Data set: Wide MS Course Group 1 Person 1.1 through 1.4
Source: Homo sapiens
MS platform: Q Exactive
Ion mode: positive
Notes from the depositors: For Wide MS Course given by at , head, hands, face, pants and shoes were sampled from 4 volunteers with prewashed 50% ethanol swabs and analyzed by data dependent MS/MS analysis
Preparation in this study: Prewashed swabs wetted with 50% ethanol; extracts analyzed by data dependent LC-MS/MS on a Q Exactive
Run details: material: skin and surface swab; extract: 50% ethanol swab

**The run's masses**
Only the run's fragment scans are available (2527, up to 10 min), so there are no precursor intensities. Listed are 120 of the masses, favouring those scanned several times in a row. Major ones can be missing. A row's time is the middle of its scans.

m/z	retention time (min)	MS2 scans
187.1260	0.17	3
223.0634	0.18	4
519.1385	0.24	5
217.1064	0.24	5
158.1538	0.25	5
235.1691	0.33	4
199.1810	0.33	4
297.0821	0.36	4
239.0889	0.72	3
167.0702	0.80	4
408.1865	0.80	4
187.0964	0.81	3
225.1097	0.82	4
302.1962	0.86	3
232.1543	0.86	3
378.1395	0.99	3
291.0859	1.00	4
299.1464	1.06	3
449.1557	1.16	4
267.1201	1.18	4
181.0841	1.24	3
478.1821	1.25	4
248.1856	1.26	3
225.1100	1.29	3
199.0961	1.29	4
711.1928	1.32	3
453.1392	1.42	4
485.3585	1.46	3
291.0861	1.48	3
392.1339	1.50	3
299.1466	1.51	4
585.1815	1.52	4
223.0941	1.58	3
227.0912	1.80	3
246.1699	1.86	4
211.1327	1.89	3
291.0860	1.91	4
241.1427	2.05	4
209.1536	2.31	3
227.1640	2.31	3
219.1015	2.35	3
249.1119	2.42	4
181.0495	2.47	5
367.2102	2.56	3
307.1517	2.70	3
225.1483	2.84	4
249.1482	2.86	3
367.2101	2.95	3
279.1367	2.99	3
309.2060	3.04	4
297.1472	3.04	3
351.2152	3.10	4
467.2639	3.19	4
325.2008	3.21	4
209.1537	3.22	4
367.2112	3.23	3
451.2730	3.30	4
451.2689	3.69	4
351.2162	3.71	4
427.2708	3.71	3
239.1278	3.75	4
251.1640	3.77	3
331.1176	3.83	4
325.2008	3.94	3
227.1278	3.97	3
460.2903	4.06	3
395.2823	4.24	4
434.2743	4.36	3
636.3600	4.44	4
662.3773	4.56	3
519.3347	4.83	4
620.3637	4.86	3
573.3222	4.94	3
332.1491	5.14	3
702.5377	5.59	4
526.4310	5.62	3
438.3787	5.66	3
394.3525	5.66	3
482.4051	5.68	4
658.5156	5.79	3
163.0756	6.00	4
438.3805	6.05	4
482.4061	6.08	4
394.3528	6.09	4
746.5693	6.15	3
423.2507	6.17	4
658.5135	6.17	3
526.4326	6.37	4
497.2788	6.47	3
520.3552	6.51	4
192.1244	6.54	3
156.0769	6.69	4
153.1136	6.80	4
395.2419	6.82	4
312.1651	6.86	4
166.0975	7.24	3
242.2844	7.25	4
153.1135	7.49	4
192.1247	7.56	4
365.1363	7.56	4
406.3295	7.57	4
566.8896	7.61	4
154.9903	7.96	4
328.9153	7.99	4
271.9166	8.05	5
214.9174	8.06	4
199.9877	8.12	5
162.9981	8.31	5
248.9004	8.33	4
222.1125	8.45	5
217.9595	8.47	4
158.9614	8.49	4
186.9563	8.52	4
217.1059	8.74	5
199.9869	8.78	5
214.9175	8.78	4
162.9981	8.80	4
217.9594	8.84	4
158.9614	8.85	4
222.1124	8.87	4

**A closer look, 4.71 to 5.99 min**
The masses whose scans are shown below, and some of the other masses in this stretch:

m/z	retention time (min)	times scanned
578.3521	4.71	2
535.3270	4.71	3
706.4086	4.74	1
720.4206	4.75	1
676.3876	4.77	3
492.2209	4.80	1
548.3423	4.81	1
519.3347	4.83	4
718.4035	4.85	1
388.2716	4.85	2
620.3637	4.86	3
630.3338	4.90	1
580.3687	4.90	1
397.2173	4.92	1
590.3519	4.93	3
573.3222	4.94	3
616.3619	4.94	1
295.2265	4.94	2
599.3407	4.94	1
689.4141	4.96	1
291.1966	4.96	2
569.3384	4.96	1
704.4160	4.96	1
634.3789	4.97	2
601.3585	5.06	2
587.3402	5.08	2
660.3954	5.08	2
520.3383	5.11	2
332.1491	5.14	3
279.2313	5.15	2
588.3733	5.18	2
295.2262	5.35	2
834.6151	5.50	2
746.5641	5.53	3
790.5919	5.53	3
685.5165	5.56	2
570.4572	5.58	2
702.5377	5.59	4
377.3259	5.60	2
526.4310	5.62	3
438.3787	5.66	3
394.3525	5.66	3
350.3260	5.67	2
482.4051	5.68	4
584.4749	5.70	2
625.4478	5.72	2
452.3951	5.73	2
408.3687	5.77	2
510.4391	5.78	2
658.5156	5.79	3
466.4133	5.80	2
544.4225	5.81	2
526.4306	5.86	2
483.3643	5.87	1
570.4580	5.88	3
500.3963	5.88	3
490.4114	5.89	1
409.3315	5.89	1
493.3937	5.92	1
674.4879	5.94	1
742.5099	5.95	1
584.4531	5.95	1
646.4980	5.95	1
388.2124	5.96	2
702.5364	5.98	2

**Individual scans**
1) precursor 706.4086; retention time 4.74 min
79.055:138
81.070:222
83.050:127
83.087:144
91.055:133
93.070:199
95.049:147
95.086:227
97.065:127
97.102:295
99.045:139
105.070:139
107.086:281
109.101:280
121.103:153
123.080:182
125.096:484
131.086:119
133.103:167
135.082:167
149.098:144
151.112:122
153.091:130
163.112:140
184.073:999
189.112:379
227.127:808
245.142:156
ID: Low-mass fragments fit 163.112 C11H15O+, 151.112 C10H15O+, 131.086 C10H11+, 109.101 C8H13+, 107.086 C8H11+, 105.070 C8H9+, 99.045 C5H7O2+, 97.102 C7H13+, 97.065 C6H9O+, 95.086 C7H11+, 95.049 C6H7O+, 93.070 C7H9+, 91.055 C7H7+, 83.050 C5H7O+, 81.070 C6H9+, 79.055 C6H7+.

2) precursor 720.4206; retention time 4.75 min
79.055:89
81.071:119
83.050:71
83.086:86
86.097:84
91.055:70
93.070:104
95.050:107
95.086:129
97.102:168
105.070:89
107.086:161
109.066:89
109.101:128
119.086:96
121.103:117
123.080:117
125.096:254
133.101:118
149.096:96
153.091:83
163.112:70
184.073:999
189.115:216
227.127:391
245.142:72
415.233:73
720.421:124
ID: Low-mass fragments fit 163.112 C11H15O+, 119.086 C9H11+, 109.101 C8H13+, 107.086 C8H11+, 105.070 C8H9+, 97.102 C7H13+, 95.086 C7H11+, 95.050 C6H7O+, 93.070 C7H9+, 91.055 C7H7+, 86.097 C5H12N+, 83.086 C6H11+, 83.050 C5H7O+, 79.055 C6H7+.

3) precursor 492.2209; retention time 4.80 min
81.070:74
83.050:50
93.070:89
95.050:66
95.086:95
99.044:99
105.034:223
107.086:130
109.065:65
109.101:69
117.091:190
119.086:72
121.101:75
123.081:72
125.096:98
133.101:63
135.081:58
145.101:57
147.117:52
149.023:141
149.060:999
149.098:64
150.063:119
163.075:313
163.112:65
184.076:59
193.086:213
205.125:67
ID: Formula candidates: C29H34NO4S+ 0.15; C25H34NO9+ 0.10. Low-mass fragments fit 163.112 C11H15O+, 147.117 C11H15+, 145.101 C11H13+, 119.086 C9H11+, 117.091 C6H13O2+, 109.101 C8H13+, 109.065 C7H9O+, 107.086 C8H11+, 99.044 C5H7O2+, 95.086 C7H11+, 95.050 C6H7O+, 93.070 C7H9+, 81.070 C6H9+.

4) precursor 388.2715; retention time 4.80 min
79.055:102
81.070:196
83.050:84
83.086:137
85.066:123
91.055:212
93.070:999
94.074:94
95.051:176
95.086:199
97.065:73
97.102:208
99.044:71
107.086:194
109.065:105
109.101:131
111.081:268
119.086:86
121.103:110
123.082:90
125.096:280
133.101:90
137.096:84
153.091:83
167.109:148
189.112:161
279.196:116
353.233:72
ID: Low-mass fragments fit 137.096 C9H13O+, 119.086 C9H11+, 111.081 C7H11O+, 109.101 C8H13+, 109.065 C7H9O+, 107.086 C8H11+, 99.044 C5H7O2+, 97.102 C7H13+, 97.065 C6H9O+, 95.086 C7H11+, 93.070 C7H9+, 91.055 C7H7+, 83.086 C6H11+, 83.050 C5H7O+, 81.070 C6H9+, 79.055 C6H7+.

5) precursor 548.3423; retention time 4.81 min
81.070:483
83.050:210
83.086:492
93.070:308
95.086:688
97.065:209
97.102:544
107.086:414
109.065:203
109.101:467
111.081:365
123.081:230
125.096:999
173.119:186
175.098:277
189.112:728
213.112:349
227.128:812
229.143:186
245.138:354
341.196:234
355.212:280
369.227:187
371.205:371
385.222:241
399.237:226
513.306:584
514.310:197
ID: Ion formula probably C27H50NO10+. This spectrum alone may not be enough to confirm it.
Fragment ions:
  81.070: C6H9+
  83.050: C5H7O+
  83.086: C6H11+
  93.070: C7H9+
  95.086: C7H11+
  97.065: C6H9O+
  97.102: C7H13+
  107.086: C8H11+
  109.065: C7H9O+
  109.101: C8H13+
  111.081: C7H11O+
  189.112: C9H17O4+
  213.112: C11H17O4+
  227.128: C12H19O4+
  229.143: C12H21O4+
  245.138: C12H21O5+
  341.196: C18H29O6+
  355.212: C19H31O6+
  369.227: C20H33O6+
  385.222: C20H33O7+
  399.237: C21H35O7+
  513.306: C27H45O9+ loss of H2O + NH3
Chance of each structure for C27H46O10 [M+NH4]+:
  CCCCCC=CCC=CCCCCCCCC(=O)OCC(O)COC1OC(C(=O)O)C(O)C(O)C1O: 12%
  none of these: 88%

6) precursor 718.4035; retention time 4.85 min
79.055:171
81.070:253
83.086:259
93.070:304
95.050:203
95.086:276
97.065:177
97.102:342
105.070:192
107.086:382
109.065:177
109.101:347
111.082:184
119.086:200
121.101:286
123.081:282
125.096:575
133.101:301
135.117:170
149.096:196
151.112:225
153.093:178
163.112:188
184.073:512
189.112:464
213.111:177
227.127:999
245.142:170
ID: Low-mass fragments fit 163.112 C11H15O+, 151.112 C10H15O+, 135.117 C10H15+, 119.086 C9H11+, 109.101 C8H13+, 109.065 C7H9O+, 107.086 C8H11+, 105.070 C8H9+, 97.102 C7H13+, 97.065 C6H9O+, 95.086 C7H11+, 95.050 C6H7O+, 93.070 C7H9+, 83.086 C6H11+, 81.070 C6H9+, 79.055 C6H7+.

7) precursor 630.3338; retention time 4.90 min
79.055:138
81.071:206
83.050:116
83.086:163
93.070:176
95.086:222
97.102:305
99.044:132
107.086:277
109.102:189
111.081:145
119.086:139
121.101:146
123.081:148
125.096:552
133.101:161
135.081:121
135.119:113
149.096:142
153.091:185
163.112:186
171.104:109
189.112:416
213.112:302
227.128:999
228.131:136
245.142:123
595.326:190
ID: Formula candidates: C27H52NO15+ 0.69. The first would be C27H48O15 as [M+NH4]+. If C27H52NO15+: assigned product ions: 227.128 C12H19O4+, 213.112 C11H17O4+, 189.112 C9H17O4+, 163.112 C11H15O+, 119.086 C9H11+, 111.081 C7H11O+, 109.102 C8H13+, 107.086 C8H11+, 99.044 C5H7O2+, 97.102 C7H13+, 95.086 C7H11+, 93.070 C7H9+, 83.086 C6H11+, 83.050 C5H7O+, 81.071 C6H9+, 79.055 C6H7+.

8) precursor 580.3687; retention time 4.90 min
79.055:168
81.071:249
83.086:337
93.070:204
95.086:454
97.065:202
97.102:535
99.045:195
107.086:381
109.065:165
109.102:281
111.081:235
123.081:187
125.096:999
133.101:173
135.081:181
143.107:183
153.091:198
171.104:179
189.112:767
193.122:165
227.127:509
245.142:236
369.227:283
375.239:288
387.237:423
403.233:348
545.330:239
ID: Ion formula probably C28H54NO11+. Another ion of the same compound would help confirm this.
Fragment ions:
  79.055: C6H7+
  81.071: C6H9+
  83.086: C6H11+
  93.070: C7H9+
  95.086: C7H11+
  97.065: C6H9O+
  97.102: C7H13+
  99.045: C5H7O2+
  107.086: C8H11+
  109.065: C7H9O+
  109.102: C8H13+
  111.081: C7H11O+
  143.107: C8H15O2+
  171.104: C12H13N+•
  189.112: C9H17O4+
  193.122: C12H17O2+
  227.127: C12H19O4+
  245.142: C15H19NO2+•
  375.239: C19H35O7+
  387.237: C20H35O7+
  403.233: C20H35O8+

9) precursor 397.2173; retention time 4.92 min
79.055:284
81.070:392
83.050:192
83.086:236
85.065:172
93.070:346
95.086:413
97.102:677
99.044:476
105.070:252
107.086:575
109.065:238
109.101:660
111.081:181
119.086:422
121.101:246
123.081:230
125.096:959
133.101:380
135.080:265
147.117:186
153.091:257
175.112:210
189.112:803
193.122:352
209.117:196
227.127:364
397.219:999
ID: Formula candidates: C18H38O5PS+ 0.64. The first would be C18H37O5PS as [M+H]+. If C18H38O5PS+: peaks explained: 193.122 C12H17O2+, 175.112 C12H15O+, 147.117 C11H15+, 119.086 C9H11+, 111.081 C7H11O+, 109.101 C8H13+, 109.065 C7H9O+, 107.086 C8H11+, 105.070 C8H9+, 99.044 C5H7O2+, 97.102 C7H13+, 95.086 C7H11+, 93.070 C7H9+, 85.065 C5H9O+, 83.086 C6H11+, 83.050 C5H7O+, 81.070 C6H9+, 79.055 C6H7+.

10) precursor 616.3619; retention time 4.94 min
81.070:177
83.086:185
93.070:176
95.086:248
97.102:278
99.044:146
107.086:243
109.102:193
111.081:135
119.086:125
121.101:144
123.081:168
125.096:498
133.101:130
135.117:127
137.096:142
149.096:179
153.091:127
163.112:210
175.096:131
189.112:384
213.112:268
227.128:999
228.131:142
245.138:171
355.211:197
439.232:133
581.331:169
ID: Formula candidates: C38H50NO6+ 0.33. Low-mass fragments fit 163.112 C11H15O+, 137.096 C9H13O+, 135.117 C10H15+, 119.086 C9H11+, 111.081 C7H11O+, 109.102 C8H13+, 107.086 C8H11+, 99.044 C5H7O2+, 97.102 C7H13+, 95.086 C7H11+, 93.070 C7H9+, 83.086 C6H11+, 81.070 C6H9+.

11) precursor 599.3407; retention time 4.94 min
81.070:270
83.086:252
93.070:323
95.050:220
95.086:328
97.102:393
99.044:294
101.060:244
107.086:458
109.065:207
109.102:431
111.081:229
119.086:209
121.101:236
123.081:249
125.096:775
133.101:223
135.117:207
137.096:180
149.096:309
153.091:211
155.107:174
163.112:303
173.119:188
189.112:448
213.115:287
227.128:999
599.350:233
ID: Formula candidates: C31H51O11+ 0.67. The first would be C31H50O11 as [M+H]+. If C31H51O11+: assigned ions: 227.128 C12H19O4+, 189.112 C9H17O4+, 163.112 C11H15O+, 155.107 C9H15O2+, 137.096 C9H13O+, 135.117 C10H15+, 119.086 C9H11+, 111.081 C7H11O+, 109.102 C8H13+, 109.065 C7H9O+, 107.086 C8H11+, 101.060 C5H9O2+, 99.044 C5H7O2+, 97.102 C7H13+, 95.086 C7H11+, 95.050 C6H7O+, 93.070 C7H9+, 83.086 C6H11+, 81.070 C6H9+.

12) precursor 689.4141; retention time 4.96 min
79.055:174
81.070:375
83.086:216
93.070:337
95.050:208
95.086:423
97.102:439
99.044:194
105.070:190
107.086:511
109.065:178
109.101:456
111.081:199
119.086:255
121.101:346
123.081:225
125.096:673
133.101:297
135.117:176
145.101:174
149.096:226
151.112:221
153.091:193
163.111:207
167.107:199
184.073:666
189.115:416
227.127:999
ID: Low-mass fragments fit 151.112 C10H15O+, 145.101 C11H13+, 135.117 C10H15+, 119.086 C9H11+, 111.081 C7H11O+, 109.101 C8H13+, 109.065 C7H9O+, 107.086 C8H11+, 105.070 C8H9+, 99.044 C5H7O2+, 97.102 C7H13+, 95.086 C7H11+, 95.050 C6H7O+, 93.070 C7H9+, 83.086 C6H11+, 81.070 C6H9+, 79.055 C6H7+.

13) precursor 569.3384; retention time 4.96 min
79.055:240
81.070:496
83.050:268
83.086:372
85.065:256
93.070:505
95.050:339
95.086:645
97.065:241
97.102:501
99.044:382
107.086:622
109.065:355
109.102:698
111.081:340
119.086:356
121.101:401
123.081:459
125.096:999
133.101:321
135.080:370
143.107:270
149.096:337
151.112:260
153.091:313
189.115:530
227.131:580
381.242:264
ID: Formula candidates: C36H45N2O4+ 0.09. Low-mass fragments fit 151.112 C10H15O+, 143.107 C8H15O2+, 119.086 C9H11+, 111.081 C7H11O+, 109.102 C8H13+, 109.065 C7H9O+, 107.086 C8H11+, 99.044 C5H7O2+, 97.102 C7H13+, 97.065 C6H9O+, 95.086 C7H11+, 95.050 C6H7O+, 93.070 C7H9+, 85.065 C5H9O+, 83.086 C6H11+, 83.050 C5H7O+, 81.070 C6H9+, 79.055 C6H7+.

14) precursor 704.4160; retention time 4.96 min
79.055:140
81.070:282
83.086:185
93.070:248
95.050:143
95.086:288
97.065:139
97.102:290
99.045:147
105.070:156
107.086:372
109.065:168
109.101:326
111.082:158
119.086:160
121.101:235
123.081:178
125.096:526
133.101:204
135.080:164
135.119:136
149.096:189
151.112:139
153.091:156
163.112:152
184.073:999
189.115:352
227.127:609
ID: Formula candidates: C42H58NO8+ 0.34. Low-mass fragments fit 163.112 C11H15O+, 151.112 C10H15O+, 119.086 C9H11+, 109.101 C8H13+, 109.065 C7H9O+, 107.086 C8H11+, 105.070 C8H9+, 99.045 C5H7O2+, 97.102 C7H13+, 97.065 C6H9O+, 95.086 C7H11+, 95.050 C6H7O+, 93.070 C7H9+, 83.086 C6H11+, 81.070 C6H9+, 79.055 C6H7+.

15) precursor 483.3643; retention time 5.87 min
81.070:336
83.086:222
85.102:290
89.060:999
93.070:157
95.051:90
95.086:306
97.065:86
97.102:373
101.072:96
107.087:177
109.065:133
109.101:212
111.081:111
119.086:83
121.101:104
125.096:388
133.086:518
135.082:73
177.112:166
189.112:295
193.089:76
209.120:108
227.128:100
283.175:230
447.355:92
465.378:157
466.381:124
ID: Ion formula probably C35H47O+. May be an in-source fragment.

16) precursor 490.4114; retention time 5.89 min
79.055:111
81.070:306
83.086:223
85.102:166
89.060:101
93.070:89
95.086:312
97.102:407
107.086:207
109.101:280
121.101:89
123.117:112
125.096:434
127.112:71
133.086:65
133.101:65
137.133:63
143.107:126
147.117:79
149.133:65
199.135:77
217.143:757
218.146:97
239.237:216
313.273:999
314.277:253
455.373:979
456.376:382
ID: Ion formula probably C27H56NO6+.
Fragment ions:
  79.055: C6H7+
  81.070: C6H9+
  83.086: C6H11+
  85.102: C6H13+
  93.070: C7H9+
  95.086: C7H11+
  97.102: C7H13+
  107.086: C8H11+
  109.101: C8H13+
  123.117: C9H15+
  127.112: C8H15O+
  137.133: C10H17+
  143.107: C8H15O2+
  147.117: C11H15+
  149.133: C11H17+
  217.143: C11H21O4+
  239.237: C16H31O+
  313.273: C19H37O3+
  455.373: C27H51O5+ loss of H2O + NH3

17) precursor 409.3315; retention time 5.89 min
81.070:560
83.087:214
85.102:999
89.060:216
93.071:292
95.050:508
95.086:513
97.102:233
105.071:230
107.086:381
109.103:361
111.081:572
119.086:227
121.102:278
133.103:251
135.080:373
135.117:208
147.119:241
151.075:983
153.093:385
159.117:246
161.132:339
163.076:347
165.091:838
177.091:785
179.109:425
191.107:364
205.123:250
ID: Likely formula C25H44O4 ([M+H]+, ion C25H45O4+).
Fragment ions:
  81.070: C6H9+
  85.102: C6H13+
  95.050: C6H7O+
  95.086: C7H11+
  97.102: C7H13+
  107.086: C8H11+
  111.081: C7H11O+
  119.086: C9H11+
  135.117: C10H15+
  151.075: C9H11O2+
  159.117: C12H15+
  161.132: C12H17+
  163.076: C10H11O2+
  165.091: C10H13O2+
  177.091: C11H13O2+
  191.107: C12H15O2+
  205.123: C13H17O2+

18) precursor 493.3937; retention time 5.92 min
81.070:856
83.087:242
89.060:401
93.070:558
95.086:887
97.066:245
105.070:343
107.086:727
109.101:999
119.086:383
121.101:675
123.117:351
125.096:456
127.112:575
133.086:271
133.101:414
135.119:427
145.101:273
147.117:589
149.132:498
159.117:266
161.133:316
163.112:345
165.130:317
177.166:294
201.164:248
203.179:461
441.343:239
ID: Low-mass fragments fit 163.112 C11H15O+, 161.133 C12H17+, 159.117 C12H15+, 149.132 C11H17+, 147.117 C11H15+, 145.101 C11H13+, 127.112 C8H15O+, 123.117 C9H15+, 119.086 C9H11+, 109.101 C8H13+, 107.086 C8H11+, 105.070 C8H9+, 95.086 C7H11+, 93.070 C7H9+, 89.060 C4H9O2+, 81.070 C6H9+.

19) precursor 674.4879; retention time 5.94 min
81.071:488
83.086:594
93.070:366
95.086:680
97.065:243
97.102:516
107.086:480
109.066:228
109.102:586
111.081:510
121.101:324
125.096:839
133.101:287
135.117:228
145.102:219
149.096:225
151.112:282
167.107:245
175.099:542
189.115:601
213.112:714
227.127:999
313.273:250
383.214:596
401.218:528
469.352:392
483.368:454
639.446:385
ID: Low-mass fragments fit 151.112 C10H15O+, 145.102 C11H13+, 135.117 C10H15+, 111.081 C7H11O+, 109.102 C8H13+, 107.086 C8H11+, 97.102 C7H13+, 97.065 C6H9O+, 95.086 C7H11+, 93.070 C7H9+, 83.086 C6H11+.

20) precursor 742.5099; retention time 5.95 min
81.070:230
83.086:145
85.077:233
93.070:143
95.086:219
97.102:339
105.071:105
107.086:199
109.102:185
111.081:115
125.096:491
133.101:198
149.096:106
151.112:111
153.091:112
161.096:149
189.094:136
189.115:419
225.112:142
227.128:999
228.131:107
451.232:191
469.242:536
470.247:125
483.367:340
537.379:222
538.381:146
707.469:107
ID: Low-mass fragments fit 151.112 C10H15O+, 111.081 C7H11O+, 109.102 C8H13+, 107.086 C8H11+, 97.102 C7H13+, 95.086 C7H11+, 93.070 C7H9+, 85.077 C4H9N2+, 83.086 C6H11+, 81.070 C6H9+.

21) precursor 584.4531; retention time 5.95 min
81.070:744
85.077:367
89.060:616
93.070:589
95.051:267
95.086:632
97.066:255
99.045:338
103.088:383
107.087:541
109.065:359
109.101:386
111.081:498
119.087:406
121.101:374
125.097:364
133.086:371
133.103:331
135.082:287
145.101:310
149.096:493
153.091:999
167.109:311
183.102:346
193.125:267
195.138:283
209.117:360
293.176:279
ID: Likely formula C33H58O7 ([M+NH4]+, ion C33H62NO7+).
Fragment ions:
  81.070: C6H9+
  93.070: C7H9+
  95.086: C7H11+
  99.045: C5H7O2+
  109.065: C7H9O+
  109.101: C8H13+
  111.081: C7H11O+
  145.101: C11H13+
  183.102: C10H15O3+
  195.138: C12H19O2+
  209.117: C12H17O3+
  293.176: C17H25O4+

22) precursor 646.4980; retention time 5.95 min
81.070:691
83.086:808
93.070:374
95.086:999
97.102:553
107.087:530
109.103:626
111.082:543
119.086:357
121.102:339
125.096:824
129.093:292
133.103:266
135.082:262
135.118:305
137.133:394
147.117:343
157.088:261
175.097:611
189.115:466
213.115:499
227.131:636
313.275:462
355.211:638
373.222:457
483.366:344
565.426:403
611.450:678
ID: Low-mass fragments fit 147.117 C11H15+, 137.133 C10H17+, 119.086 C9H11+, 97.102 C7H13+, 95.086 C7H11+, 93.070 C7H9+, 83.086 C6H11+, 81.070 C6H9+.

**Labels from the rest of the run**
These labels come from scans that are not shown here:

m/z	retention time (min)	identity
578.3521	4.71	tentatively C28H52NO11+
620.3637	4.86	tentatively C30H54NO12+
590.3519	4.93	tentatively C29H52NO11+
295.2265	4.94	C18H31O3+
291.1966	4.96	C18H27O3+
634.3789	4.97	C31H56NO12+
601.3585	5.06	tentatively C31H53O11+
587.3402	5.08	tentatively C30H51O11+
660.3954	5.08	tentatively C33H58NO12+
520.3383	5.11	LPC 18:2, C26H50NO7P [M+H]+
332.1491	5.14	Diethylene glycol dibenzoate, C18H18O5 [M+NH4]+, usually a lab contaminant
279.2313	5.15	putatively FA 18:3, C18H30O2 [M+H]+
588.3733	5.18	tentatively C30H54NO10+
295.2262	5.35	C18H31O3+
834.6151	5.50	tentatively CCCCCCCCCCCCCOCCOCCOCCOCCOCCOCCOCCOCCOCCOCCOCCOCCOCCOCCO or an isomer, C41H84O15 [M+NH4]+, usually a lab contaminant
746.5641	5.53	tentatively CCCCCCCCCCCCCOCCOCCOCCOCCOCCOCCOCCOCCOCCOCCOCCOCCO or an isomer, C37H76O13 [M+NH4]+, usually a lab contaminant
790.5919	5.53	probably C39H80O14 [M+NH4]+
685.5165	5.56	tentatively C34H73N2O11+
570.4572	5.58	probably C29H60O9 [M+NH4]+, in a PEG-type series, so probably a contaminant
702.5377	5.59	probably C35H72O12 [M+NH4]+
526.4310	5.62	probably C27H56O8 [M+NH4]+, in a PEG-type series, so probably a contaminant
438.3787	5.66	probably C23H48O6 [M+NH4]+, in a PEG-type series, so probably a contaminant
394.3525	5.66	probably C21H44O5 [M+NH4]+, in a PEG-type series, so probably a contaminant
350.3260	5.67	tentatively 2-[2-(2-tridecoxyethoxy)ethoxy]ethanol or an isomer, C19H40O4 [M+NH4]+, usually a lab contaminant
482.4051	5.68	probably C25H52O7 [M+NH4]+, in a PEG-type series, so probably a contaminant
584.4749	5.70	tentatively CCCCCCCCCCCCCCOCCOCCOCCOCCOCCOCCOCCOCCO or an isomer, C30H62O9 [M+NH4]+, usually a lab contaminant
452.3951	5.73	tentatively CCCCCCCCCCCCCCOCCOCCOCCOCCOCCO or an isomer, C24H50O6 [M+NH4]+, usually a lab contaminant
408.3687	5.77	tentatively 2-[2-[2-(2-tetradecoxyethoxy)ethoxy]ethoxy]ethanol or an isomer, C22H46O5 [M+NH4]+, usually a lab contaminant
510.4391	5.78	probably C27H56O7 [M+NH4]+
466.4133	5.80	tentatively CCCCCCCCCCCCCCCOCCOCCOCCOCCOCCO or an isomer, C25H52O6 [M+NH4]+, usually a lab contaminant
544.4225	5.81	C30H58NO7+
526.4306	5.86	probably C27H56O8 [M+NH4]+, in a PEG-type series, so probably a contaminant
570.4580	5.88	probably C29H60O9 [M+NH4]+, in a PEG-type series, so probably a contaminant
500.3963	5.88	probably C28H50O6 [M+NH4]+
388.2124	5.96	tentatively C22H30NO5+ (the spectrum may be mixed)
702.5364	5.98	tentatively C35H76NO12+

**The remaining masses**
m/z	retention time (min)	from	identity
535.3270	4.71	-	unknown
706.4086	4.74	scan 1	unknown
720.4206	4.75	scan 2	unknown
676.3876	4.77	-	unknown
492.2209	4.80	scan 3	unknown
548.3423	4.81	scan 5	tentatively C27H50NO10+
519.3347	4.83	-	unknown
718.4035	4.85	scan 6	unknown
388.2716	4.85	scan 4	unknown
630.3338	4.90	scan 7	unknown
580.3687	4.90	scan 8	tentatively C28H54NO11+
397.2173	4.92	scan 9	unknown
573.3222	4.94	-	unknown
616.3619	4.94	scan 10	unknown
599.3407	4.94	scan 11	unknown
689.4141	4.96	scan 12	unknown
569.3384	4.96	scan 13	unknown
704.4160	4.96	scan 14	unknown
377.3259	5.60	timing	probably [M+H]+ of the molecule that gives 394.3525 (C21H44O5), in a PEG-type series, so probably a contaminant
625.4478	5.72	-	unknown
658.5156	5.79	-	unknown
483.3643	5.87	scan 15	tentatively C35H47O+
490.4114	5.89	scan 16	tentatively C27H56NO6+
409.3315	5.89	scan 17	probably C25H44O4 [M+H]+
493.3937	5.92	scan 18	unknown
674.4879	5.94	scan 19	unknown
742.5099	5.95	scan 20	unknown
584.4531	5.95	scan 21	probably C33H58O7 [M+NH4]+
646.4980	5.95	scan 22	unknown

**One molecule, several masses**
- At 5.66 min, 2 masses probably come from one molecule, C21H44O5, in a PEG-type series, so probably a contaminant: 394.3525 [M+NH4]+ and 377.3259 [M+H]+.